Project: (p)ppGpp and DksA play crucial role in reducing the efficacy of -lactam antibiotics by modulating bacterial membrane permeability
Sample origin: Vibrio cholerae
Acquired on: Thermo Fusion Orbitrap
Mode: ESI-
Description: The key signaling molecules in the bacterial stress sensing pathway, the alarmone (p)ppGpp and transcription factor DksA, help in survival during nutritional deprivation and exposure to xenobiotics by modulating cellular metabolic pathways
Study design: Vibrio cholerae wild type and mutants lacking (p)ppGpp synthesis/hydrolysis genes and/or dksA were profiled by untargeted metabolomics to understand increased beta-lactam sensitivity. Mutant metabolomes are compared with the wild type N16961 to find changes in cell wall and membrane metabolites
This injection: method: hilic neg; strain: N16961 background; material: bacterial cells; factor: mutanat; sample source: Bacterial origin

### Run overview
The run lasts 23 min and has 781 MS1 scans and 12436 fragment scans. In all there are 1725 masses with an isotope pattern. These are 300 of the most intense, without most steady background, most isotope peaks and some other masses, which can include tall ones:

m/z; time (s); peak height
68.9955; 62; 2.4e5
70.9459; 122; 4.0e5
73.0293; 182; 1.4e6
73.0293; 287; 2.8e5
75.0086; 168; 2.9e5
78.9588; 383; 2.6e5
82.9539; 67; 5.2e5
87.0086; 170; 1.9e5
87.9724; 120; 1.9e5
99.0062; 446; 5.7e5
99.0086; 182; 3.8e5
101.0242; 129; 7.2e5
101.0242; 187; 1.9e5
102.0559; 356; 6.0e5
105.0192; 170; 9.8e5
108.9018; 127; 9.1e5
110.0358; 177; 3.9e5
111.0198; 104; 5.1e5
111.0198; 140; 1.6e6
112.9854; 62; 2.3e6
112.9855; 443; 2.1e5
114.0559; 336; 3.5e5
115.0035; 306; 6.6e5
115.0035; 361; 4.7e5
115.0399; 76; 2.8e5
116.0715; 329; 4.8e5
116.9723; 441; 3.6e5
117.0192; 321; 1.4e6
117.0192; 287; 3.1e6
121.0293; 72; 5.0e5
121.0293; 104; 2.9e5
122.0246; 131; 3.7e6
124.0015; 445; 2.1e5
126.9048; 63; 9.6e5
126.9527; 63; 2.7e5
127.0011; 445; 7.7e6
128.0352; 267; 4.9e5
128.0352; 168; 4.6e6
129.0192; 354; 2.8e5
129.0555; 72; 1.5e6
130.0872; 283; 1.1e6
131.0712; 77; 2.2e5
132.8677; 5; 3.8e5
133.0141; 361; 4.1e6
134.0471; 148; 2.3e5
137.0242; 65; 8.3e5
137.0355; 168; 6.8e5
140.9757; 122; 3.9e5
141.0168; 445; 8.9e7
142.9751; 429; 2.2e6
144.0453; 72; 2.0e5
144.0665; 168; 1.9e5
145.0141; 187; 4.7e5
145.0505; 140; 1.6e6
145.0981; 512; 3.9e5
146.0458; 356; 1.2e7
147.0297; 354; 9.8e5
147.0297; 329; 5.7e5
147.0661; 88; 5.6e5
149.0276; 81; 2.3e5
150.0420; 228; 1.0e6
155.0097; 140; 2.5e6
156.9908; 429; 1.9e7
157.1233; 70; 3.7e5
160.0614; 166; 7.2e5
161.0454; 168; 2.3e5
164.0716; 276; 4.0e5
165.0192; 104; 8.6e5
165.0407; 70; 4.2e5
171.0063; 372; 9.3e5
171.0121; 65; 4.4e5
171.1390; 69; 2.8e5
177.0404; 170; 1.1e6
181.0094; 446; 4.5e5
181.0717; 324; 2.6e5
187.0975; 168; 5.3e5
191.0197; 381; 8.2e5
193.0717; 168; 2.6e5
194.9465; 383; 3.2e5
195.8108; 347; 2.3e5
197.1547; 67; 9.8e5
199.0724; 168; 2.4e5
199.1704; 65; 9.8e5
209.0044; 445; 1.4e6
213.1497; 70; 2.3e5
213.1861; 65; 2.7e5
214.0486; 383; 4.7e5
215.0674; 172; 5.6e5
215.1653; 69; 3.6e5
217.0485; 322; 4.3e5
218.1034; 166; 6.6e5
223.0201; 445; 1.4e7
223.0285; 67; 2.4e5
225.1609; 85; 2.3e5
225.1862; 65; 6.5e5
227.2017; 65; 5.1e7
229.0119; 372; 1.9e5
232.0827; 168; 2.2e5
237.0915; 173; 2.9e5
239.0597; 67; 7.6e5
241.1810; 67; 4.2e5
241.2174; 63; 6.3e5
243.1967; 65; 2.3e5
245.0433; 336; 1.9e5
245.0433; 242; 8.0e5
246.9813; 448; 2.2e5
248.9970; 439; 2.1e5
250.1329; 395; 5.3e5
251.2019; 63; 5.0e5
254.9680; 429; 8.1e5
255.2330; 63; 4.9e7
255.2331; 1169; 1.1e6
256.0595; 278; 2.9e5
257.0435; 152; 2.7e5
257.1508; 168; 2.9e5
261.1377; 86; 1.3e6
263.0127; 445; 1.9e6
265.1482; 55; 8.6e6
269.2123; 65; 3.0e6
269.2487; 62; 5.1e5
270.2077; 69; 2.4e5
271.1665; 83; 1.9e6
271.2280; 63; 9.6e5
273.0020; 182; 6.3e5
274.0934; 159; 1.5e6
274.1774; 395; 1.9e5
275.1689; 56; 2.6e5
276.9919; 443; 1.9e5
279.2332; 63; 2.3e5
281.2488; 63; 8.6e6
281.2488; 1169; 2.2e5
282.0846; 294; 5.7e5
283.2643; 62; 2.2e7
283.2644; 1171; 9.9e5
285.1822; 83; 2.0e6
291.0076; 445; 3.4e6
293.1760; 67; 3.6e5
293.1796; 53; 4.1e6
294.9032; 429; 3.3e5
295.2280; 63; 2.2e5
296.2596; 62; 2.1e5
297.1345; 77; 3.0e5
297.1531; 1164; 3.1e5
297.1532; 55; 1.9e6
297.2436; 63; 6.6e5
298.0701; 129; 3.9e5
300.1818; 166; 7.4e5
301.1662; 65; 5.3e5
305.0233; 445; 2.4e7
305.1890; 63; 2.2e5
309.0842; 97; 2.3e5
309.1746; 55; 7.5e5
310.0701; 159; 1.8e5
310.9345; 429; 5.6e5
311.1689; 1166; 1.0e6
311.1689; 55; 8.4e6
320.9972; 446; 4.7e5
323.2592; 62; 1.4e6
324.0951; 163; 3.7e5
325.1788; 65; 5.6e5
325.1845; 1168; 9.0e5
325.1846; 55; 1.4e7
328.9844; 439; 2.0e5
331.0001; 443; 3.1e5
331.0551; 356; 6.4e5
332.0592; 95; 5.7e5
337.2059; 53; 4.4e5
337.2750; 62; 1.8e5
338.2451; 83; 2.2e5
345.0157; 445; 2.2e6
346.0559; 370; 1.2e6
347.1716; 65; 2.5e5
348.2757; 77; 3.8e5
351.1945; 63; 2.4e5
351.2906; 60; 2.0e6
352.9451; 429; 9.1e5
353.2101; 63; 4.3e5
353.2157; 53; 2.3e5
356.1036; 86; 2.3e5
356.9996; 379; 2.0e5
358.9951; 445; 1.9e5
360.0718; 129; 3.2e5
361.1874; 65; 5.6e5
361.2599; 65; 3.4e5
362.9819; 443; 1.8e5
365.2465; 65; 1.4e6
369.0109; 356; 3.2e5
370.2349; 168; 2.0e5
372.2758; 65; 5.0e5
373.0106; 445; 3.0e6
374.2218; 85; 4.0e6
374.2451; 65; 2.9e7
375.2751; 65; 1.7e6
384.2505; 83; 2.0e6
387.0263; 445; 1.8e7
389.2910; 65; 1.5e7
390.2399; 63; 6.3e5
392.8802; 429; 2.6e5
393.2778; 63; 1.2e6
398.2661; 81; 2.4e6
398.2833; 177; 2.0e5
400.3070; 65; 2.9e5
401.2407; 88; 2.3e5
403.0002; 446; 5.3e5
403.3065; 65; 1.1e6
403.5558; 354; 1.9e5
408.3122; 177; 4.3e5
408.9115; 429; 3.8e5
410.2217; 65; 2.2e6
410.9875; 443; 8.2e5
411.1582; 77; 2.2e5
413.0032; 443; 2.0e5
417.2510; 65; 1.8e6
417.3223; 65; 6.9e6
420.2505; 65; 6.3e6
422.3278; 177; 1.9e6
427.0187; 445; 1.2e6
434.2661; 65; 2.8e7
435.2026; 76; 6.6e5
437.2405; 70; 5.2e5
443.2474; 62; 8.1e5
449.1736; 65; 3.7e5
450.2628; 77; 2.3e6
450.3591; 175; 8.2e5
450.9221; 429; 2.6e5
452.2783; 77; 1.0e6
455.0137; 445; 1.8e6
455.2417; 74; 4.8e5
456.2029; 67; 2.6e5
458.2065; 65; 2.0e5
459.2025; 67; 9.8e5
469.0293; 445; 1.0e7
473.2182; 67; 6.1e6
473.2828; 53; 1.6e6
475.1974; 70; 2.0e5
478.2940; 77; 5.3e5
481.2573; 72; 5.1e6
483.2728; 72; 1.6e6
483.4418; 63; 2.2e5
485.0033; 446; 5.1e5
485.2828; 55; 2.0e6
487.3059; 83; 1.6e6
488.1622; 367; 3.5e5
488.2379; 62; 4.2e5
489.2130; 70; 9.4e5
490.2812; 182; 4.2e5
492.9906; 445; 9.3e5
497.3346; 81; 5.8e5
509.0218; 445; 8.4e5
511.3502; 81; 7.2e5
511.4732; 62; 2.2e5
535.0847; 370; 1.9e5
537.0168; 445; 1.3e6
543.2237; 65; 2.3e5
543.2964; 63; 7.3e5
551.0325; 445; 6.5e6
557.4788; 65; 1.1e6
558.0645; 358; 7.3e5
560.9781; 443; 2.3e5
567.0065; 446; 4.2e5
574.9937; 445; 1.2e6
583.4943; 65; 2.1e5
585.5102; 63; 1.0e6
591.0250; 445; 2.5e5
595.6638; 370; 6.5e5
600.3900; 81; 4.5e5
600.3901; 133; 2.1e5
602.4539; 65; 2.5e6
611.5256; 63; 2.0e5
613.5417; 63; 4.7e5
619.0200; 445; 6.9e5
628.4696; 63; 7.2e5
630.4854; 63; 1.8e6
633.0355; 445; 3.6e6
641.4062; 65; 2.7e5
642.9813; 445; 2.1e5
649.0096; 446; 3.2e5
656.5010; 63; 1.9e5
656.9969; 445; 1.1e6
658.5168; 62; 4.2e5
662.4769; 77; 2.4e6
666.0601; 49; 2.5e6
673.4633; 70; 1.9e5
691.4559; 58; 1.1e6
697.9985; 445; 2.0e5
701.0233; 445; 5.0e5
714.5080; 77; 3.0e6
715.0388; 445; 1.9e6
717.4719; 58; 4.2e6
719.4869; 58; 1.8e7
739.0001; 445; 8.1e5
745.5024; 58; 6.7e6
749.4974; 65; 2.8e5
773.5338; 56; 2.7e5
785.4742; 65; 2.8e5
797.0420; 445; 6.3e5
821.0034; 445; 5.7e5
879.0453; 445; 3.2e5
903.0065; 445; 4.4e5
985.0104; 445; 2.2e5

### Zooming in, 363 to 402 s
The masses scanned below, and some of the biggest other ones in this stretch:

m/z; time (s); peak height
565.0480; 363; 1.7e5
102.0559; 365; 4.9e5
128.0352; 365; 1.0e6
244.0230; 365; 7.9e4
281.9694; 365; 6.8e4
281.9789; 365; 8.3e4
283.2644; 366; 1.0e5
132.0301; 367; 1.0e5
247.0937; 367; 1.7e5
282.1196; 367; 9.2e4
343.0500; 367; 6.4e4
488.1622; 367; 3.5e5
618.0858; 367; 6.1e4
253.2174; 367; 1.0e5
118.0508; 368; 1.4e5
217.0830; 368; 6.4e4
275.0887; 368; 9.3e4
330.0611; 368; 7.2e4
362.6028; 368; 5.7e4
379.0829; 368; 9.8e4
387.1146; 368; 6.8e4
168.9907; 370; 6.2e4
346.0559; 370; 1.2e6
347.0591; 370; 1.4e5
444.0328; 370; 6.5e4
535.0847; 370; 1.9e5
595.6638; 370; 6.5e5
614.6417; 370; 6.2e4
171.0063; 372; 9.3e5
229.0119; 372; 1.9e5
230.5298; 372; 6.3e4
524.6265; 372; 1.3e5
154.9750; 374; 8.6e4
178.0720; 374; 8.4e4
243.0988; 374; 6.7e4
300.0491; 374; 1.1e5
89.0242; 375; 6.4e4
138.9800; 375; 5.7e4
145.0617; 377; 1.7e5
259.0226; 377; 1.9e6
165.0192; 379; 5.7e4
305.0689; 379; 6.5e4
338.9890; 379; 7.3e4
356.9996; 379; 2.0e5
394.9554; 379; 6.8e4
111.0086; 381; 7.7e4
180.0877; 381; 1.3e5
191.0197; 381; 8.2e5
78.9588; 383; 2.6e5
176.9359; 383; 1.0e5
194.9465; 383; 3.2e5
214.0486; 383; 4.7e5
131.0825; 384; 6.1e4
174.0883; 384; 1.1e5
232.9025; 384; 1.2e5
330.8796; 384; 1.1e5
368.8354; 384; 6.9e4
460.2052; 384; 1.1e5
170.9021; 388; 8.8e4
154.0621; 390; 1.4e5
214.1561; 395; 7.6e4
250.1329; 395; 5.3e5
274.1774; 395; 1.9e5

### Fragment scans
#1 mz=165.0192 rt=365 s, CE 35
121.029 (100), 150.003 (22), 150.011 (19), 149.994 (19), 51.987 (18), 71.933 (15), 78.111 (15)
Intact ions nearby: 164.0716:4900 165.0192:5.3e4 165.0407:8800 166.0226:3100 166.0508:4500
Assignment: Likely formula C8H6O4 ([M-H]-, ion C8H5O4-). Much of the strong signal is not assigned to this ion.

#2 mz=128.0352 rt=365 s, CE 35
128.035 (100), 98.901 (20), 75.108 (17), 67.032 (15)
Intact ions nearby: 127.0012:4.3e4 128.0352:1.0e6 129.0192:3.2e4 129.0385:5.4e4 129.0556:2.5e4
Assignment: Best ion formula, uncertain: C5H6NO3-.

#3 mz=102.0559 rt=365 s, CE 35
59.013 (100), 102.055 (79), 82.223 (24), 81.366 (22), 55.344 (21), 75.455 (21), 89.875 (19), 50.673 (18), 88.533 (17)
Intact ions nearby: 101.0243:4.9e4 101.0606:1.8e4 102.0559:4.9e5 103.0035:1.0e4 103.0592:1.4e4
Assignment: Composition C4H8NO2-; not identified further. A better scan would help confirm this.

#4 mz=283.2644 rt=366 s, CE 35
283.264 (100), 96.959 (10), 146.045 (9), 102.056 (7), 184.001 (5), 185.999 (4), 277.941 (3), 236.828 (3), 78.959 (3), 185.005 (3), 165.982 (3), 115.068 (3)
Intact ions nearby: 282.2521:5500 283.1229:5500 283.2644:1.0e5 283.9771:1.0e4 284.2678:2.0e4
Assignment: Likely formula C18H36O2 ([M-H]-, ion C18H35O2-).

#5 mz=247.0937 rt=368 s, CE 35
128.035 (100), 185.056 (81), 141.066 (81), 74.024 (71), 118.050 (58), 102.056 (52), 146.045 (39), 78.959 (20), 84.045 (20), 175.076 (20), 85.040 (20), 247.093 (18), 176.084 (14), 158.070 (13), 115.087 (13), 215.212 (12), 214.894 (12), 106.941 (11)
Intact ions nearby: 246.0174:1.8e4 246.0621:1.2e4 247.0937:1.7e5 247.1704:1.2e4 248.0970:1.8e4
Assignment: Likely formula C9H16N2O6 ([M-H]-, ion C9H15N2O6-). Class: Carboxylic acids and derivatives.
Fragment ions: m/z 74.024 C2H4NO2-; m/z 84.045 C4H6NO-; m/z 85.040 C3H5N2O-; m/z 102.056 C4H8NO2-; m/z 115.087 C5H11N2O-; m/z 118.050 C4H8NO3-; m/z 128.035 C5H6NO3-; m/z 141.066 C6H9N2O2-; m/z 146.045 C5H8NO4-; m/z 185.056 C7H9N2O4-; m/z 247.093 C9H15N2O6- (precursor)
Chance of each structure for C9H16N2O6 [M-H]-: Thr-Glu, CC(O)C(N)C(=O)NC(CCC(=O)O)C(=O)O: 18%; Glu-Thr, CC(O)C(NC(=O)C(N)CCC(=O)O)C(=O)O: 12%; none of these: 70%

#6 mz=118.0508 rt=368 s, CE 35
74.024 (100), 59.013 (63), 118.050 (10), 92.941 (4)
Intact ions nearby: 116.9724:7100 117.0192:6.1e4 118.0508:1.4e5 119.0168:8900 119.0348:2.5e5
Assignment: Comes out with scan 5, whose fragments include this mass, so it may be a piece formed before the scan. From this scan alone: Likely formula C4H9NO3 ([M-H]-, ion C4H8NO3-).
Fragment ions: m/z 59.013 C2H3O2-; m/z 74.024 C2H4NO2-; m/z 118.050 C4H8NO3- (precursor)
Chance of each structure for C4H9NO3 [M-H]-: N-hydroxy-N-(1-hydroxyethyl)acetamide, CC(=O)N(O)C(C)O: 6%; N,3-dihydroxybutanamide, CC(O)CC(=O)NO: 5%; 3-nitro-2-butanol, CC(O)C(C)[N+](=O)[O-]: 3%; none of these: 86%

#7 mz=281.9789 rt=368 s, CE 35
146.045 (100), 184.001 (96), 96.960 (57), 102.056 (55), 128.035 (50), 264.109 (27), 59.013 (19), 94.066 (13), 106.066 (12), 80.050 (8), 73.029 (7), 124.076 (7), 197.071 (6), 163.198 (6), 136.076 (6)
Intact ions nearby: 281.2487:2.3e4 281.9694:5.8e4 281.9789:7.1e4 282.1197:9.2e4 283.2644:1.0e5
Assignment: Precursor loses H3PO4 to 184.001. The spectrum may be mixed.

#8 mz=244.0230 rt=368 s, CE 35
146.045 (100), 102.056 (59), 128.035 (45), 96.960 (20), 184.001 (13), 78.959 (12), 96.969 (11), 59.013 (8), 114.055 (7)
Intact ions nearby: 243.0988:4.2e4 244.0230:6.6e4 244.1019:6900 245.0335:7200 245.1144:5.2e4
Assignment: Best ion formula, uncertain: C5H11NO8P-. Class: Carboxylic acids and derivatives.
Fragment ions: m/z 59.013 C2H3O2-; m/z 78.959 O3P-; m/z 96.969 H2O4P-; m/z 102.056 C4H8NO2-; m/z 114.055 C5H8NO2-; m/z 128.035 C5H6NO3-; m/z 146.045 C5H8NO4-; m/z 184.001 C3H7NO6P-

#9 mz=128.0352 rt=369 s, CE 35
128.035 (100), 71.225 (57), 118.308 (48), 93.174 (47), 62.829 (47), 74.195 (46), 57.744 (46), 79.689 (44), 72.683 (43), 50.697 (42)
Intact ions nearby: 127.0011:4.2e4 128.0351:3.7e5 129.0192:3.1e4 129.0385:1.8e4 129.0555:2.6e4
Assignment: Composition C5H6NO3-; not identified further. A better scan would help confirm this. Much of the strong signal is not assigned to this ion.

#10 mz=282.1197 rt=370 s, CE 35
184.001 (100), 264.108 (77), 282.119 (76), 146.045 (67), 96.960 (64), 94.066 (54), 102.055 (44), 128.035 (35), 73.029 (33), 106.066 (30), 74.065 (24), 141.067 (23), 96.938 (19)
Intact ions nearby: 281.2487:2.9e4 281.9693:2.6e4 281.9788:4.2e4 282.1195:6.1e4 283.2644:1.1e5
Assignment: Precursor loses H2O to 264.108, C6H12O6 to 102.055. The spectrum may be mixed.

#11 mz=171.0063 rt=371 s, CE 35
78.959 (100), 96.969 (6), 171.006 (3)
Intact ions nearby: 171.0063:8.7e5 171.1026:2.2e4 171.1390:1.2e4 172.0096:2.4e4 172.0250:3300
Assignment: [M-H]- of C3H9O6P; best candidate, uncertain: Glycerol 3-phosphate, O=P(O)(O)OCC(O)CO.
Fragment ions: m/z 78.959 O3P-; m/z 96.969 H2O4P-; m/z 171.006 C3H8O6P- (precursor)
Chance of each structure for C3H9O6P [M-H]-: Glycerol 3-phosphate, O=P(O)(O)OCC(O)CO: 53%; Glycerol 2-phosphate, O=P(O)(O)OC(CO)CO: 23%; none of these: 24%

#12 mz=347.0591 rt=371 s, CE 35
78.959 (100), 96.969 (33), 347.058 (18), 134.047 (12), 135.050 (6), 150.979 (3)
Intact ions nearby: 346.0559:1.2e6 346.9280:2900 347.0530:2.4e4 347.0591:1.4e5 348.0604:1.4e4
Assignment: Likely adenosine 5'-monophosphate, Nc1ncnc2c1ncn2C1OC(COP(=O)(O)O)C(O)C1O (C10H14N5O7P, [M-H]-). Class: Purine nucleotides. What was isolated is the M+1 isotope of that ion.

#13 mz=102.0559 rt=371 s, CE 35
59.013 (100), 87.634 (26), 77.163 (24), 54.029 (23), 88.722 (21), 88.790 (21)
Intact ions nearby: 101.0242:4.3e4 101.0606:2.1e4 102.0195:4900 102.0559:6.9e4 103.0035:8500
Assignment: Composition C4H8NO2-; not identified further. A better scan would help confirm this. Much of the strong signal is not assigned to this ion.

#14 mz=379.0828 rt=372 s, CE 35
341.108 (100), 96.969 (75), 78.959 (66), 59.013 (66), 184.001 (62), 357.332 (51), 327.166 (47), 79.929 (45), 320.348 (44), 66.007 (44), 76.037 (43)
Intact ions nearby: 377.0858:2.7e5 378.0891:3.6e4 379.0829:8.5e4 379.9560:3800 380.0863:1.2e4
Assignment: Best ion formula, uncertain: C11H22O12P-. What was isolated is the M+2 isotope of that ion.

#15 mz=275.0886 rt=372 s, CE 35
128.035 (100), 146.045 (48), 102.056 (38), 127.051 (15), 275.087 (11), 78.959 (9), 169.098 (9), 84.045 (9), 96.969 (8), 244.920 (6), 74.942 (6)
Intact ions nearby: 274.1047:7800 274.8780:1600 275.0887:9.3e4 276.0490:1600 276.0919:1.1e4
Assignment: Composition C10H15N2O7-; not identified further. Class: Carboxylic acids and derivatives.
Fragment ions: m/z 84.045 C4H6NO-; m/z 102.056 C4H8NO2-; m/z 127.051 C5H7N2O2-; m/z 128.035 C5H6NO3-; m/z 146.045 C5H8NO4-; m/z 169.098 C8H13N2O2-; m/z 275.087 C10H15N2O7- (precursor)

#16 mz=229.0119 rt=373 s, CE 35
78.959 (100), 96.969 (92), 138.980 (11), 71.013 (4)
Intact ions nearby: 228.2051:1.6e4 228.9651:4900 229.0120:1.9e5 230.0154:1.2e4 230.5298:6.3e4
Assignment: [M-H]- of C5H11O8P; best candidate, uncertain: Ribose-5-phosphate, O=CC(O)C(O)C(O)COP(=O)(O)O.
Fragment ions: m/z 78.959 O3P-; m/z 96.969 H2O4P-; m/z 138.980 C2H4O5P-
Chance of each structure for C5H11O8P [M-H]-: Ribose-5-phosphate, O=CC(O)C(O)C(O)COP(=O)(O)O: 59%; Ribose 5-phosphate, O=P(O)(O)OCC1OC(O)C(O)C1O: 8%; none of these: 33%

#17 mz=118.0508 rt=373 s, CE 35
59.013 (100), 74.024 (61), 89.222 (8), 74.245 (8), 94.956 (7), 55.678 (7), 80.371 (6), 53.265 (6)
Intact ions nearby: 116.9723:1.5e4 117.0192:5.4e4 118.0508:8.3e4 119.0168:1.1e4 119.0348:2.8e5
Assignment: Comes out with scan 5, which has this ion among its fragments, so it may be a piece formed before the scan. Going by this scan only: Likely formula C4H9NO3 ([M-H]-, ion C4H8NO3-).
Fragment ions: m/z 59.013 C2H3O2-; m/z 74.024 C2H4NO2-
Chance of each structure for C4H9NO3 [M-H]-: .gamma.-Amino-.beta.-hydroxybutyric acid, NCC(O)CC(=O)O: 26%; threonine, CC(O)C(N)C(=O)O: 6%; none of these: 68%

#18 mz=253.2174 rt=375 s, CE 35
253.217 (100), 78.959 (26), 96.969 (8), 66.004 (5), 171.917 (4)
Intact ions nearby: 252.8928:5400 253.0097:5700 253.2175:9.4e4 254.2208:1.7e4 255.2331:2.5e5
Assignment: Best ion formula, uncertain: C16H29O2-.

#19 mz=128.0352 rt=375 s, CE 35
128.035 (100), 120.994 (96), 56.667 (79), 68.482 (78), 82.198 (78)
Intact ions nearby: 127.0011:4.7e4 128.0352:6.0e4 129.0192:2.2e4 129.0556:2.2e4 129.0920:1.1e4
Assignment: Composition C5H6NO3-; not identified further. A better scan would help confirm this. Much of the strong signal is not assigned to this ion.

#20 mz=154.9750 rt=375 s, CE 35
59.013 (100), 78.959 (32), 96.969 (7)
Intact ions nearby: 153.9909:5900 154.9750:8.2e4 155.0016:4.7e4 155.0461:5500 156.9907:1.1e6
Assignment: [M-H]- of C2H5O6P; best candidate, uncertain: 2-Phosphoglycolic Acid, O=C(O)COP(=O)(O)O.
Fragment ions: m/z 59.013 C2H3O2-; m/z 78.959 O3P-; m/z 96.969 H2O4P-
Chance of each structure for C2H5O6P [M-H]-: 2-Phosphoglycolic Acid, O=C(O)COP(=O)(O)O: 70%; none of these: 30%

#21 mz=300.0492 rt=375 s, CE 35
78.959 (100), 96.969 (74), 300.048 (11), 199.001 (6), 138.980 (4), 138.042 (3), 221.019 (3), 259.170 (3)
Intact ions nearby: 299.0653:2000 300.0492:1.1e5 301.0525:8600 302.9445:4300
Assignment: [M-H]- of C8H16NO9P; best candidate, uncertain: N-Acetyl-D-Glucosamine 6-Phosphate, CC(=O)NC1C(O)OC(COP(=O)(O)O)C(O)C1O. Class: Organooxygen compounds.
Fragment ions: m/z 78.959 O3P-; m/z 96.969 H2O4P-; m/z 199.001 C4H8O7P-; m/z 300.048 C8H15NO9P- (precursor)
Chance of each structure for C8H16NO9P [M-H]-: N-Acetyl-D-Glucosamine 6-Phosphate, CC(=O)NC1C(O)OC(COP(=O)(O)O)C(O)C1O: 61%; CC(=O)NC(C=O)C(O)C(O)C(O)COP(=O)(O)O: 7%; none of these: 32%

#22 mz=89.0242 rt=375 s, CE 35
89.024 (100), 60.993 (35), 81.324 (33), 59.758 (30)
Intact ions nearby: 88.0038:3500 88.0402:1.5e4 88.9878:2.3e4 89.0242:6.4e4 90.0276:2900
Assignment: Best ion formula, uncertain: C3H5O3-. A better scan would help confirm this.

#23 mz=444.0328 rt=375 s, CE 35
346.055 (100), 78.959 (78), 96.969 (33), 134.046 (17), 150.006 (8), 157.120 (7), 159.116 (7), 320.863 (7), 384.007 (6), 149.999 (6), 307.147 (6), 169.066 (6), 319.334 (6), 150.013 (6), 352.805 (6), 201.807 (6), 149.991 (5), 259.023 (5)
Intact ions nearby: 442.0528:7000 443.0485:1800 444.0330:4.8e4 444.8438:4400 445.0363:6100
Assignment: Best ion formula, uncertain: C10H16N5O11P2-.
Fragment ions: m/z 78.959 O3P-; m/z 96.969 H2O4P-; m/z 134.046 C5H4N5-; m/z 259.023 C7H8N4O5P-; m/z 346.055 C10H13N5O7P-

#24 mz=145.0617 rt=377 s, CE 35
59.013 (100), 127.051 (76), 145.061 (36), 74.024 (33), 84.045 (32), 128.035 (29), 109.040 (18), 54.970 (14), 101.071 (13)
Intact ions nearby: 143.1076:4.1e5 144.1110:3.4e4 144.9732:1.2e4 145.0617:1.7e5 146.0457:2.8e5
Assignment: Likely formula C5H10N2O3 ([M-H]-, ion C5H9N2O3-).
Fragment ions: m/z 59.013 C2H3O2-; m/z 74.024 C2H4NO2-; m/z 84.045 C4H6NO-; m/z 101.071 C4H9N2O-; m/z 109.040 C5H5N2O-; m/z 127.051 C5H7N2O2-; m/z 128.035 C5H6NO3-; m/z 145.061 C5H9N2O3- (precursor)
Chance of each structure for C5H10N2O3 [M-H]-: Glutamine, NC(=O)CCC(N)C(=O)O: 32%; 4,4-diamino-5-oxopentanoic acid, NC(N)(C=O)CCC(=O)O: 3%; none of these: 65%

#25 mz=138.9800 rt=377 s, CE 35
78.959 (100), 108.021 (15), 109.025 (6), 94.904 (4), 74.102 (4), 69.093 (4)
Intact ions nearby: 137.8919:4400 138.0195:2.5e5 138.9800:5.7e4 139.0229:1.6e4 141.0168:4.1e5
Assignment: Comes out with scan 16, whose fragments include this mass, so it may be a piece broken off in the ion source. Going by this scan only: Best ion formula, uncertain: C2H4O5P-.
Fragment ions: m/z 78.959 O3P-

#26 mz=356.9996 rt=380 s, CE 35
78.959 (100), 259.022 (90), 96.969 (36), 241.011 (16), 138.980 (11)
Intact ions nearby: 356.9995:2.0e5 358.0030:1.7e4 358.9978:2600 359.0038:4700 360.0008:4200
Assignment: Composition C6H15O13P2-; not identified further.
Fragment ions: m/z 78.959 O3P-; m/z 96.969 H2O4P-; m/z 138.980 C2H4O5P-; m/z 259.022 C6H12O9P-

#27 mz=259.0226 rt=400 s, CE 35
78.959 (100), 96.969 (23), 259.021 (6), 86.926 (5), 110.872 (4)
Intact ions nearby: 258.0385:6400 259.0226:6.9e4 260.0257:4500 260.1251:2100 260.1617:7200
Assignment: Likely formula C6H13O9P ([M-H]-, ion C6H12O9P-). Class: Organooxygen compounds.
Fragment ions: m/z 78.959 O3P-; m/z 96.969 H2O4P-; m/z 259.021 C6H12O9P- (precursor)
Chance of each structure for C6H13O9P [M-H]-: fructose 1-phosphate, O=C(COP(=O)(O)O)C(O)C(O)C(O)CO: 11%; Glucose 6-phosphate, O=CC(O)C(O)C(O)C(O)COP(=O)(O)O: 9%; none of these: 80%

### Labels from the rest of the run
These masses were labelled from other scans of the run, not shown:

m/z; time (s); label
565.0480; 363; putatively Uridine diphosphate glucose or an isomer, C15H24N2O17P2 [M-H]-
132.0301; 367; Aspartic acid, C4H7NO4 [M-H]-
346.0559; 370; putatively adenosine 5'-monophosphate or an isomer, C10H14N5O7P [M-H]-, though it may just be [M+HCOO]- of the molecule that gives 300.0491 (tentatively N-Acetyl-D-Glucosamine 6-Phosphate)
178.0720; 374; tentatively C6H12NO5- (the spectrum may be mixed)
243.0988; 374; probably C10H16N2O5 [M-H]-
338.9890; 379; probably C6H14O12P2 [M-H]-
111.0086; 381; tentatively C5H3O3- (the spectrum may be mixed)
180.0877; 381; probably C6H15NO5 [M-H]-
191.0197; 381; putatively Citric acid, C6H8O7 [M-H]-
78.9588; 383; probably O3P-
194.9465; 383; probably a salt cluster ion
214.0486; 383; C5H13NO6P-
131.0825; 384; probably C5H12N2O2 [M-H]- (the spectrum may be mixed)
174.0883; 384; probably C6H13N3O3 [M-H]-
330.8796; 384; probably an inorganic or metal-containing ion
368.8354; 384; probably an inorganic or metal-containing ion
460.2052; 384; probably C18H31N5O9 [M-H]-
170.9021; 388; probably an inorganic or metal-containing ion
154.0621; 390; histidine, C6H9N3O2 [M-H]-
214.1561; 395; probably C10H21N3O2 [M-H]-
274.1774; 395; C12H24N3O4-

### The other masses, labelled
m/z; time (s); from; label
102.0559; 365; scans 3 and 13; probably C4H8NO2-
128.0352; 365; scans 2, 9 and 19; tentatively C5H6NO3-
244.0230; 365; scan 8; tentatively C5H11NO8P-
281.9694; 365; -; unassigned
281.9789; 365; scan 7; unassigned
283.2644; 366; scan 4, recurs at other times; probably C18H36O2 [M-H]- (perhaps background, or a peak's tail)
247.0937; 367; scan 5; probably C9H16N2O6 [M-H]-
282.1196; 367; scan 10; unassigned
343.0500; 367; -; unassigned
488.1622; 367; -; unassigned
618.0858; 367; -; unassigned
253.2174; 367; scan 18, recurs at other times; tentatively C16H29O2- (perhaps background, or a peak's tail)
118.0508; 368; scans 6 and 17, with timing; C4H8NO3-, probably an in-source fragment of the molecule that gives 247.0937 (C9H16N2O6)
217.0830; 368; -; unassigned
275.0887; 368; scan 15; C10H15N2O7-
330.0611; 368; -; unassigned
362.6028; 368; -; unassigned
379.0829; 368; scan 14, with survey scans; probably an isotope peak of 377.0858
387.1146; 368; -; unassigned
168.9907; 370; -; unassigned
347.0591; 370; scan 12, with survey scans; probably an isotope peak of 346.0559
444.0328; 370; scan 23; tentatively C10H16N5O11P2-
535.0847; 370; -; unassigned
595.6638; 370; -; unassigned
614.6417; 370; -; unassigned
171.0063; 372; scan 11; tentatively Glycerol 3-phosphate, C3H9O6P [M-H]-
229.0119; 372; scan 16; tentatively Ribose-5-phosphate, C5H11O8P [M-H]-
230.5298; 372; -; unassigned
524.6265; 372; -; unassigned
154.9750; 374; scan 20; tentatively 2-Phosphoglycolic Acid, C2H5O6P [M-H]-
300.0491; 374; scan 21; tentatively N-Acetyl-D-Glucosamine 6-Phosphate, C8H16NO9P [M-H]-
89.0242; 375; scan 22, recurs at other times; tentatively C3H5O3- (perhaps background, or a peak's tail)
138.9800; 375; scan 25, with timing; C2H4O5P-, probably an in-source fragment of the molecule that gives 229.0119 (tentatively Ribose-5-phosphate)
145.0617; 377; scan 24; probably C5H10N2O3 [M-H]-
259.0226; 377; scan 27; probably C6H13O9P [M-H]-
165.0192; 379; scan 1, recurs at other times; probably C8H6O4 [M-H]- (the spectrum may be mixed) (perhaps background, or a peak's tail)
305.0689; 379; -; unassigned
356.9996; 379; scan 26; C6H15O13P2-
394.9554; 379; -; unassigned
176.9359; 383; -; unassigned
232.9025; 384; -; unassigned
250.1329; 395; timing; probably [M+Cl]- of the molecule that gives 214.1561 (C10H21N3O2)

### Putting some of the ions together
- At 367 s, 2 masses probably come from one molecule, C9H16N2O6: 247.0937 [M-H]- and 118.0508 fragment.
- At 372 s, 2 masses probably come from one molecule, tentatively Ribose-5-phosphate (C5H11O8P): 229.0119 [M-H]- and 138.9800 fragment.
- At 395 s, 2 masses probably come from one molecule, C10H21N3O2: 214.1561 [M-H]- and 250.1329 [M+Cl]-.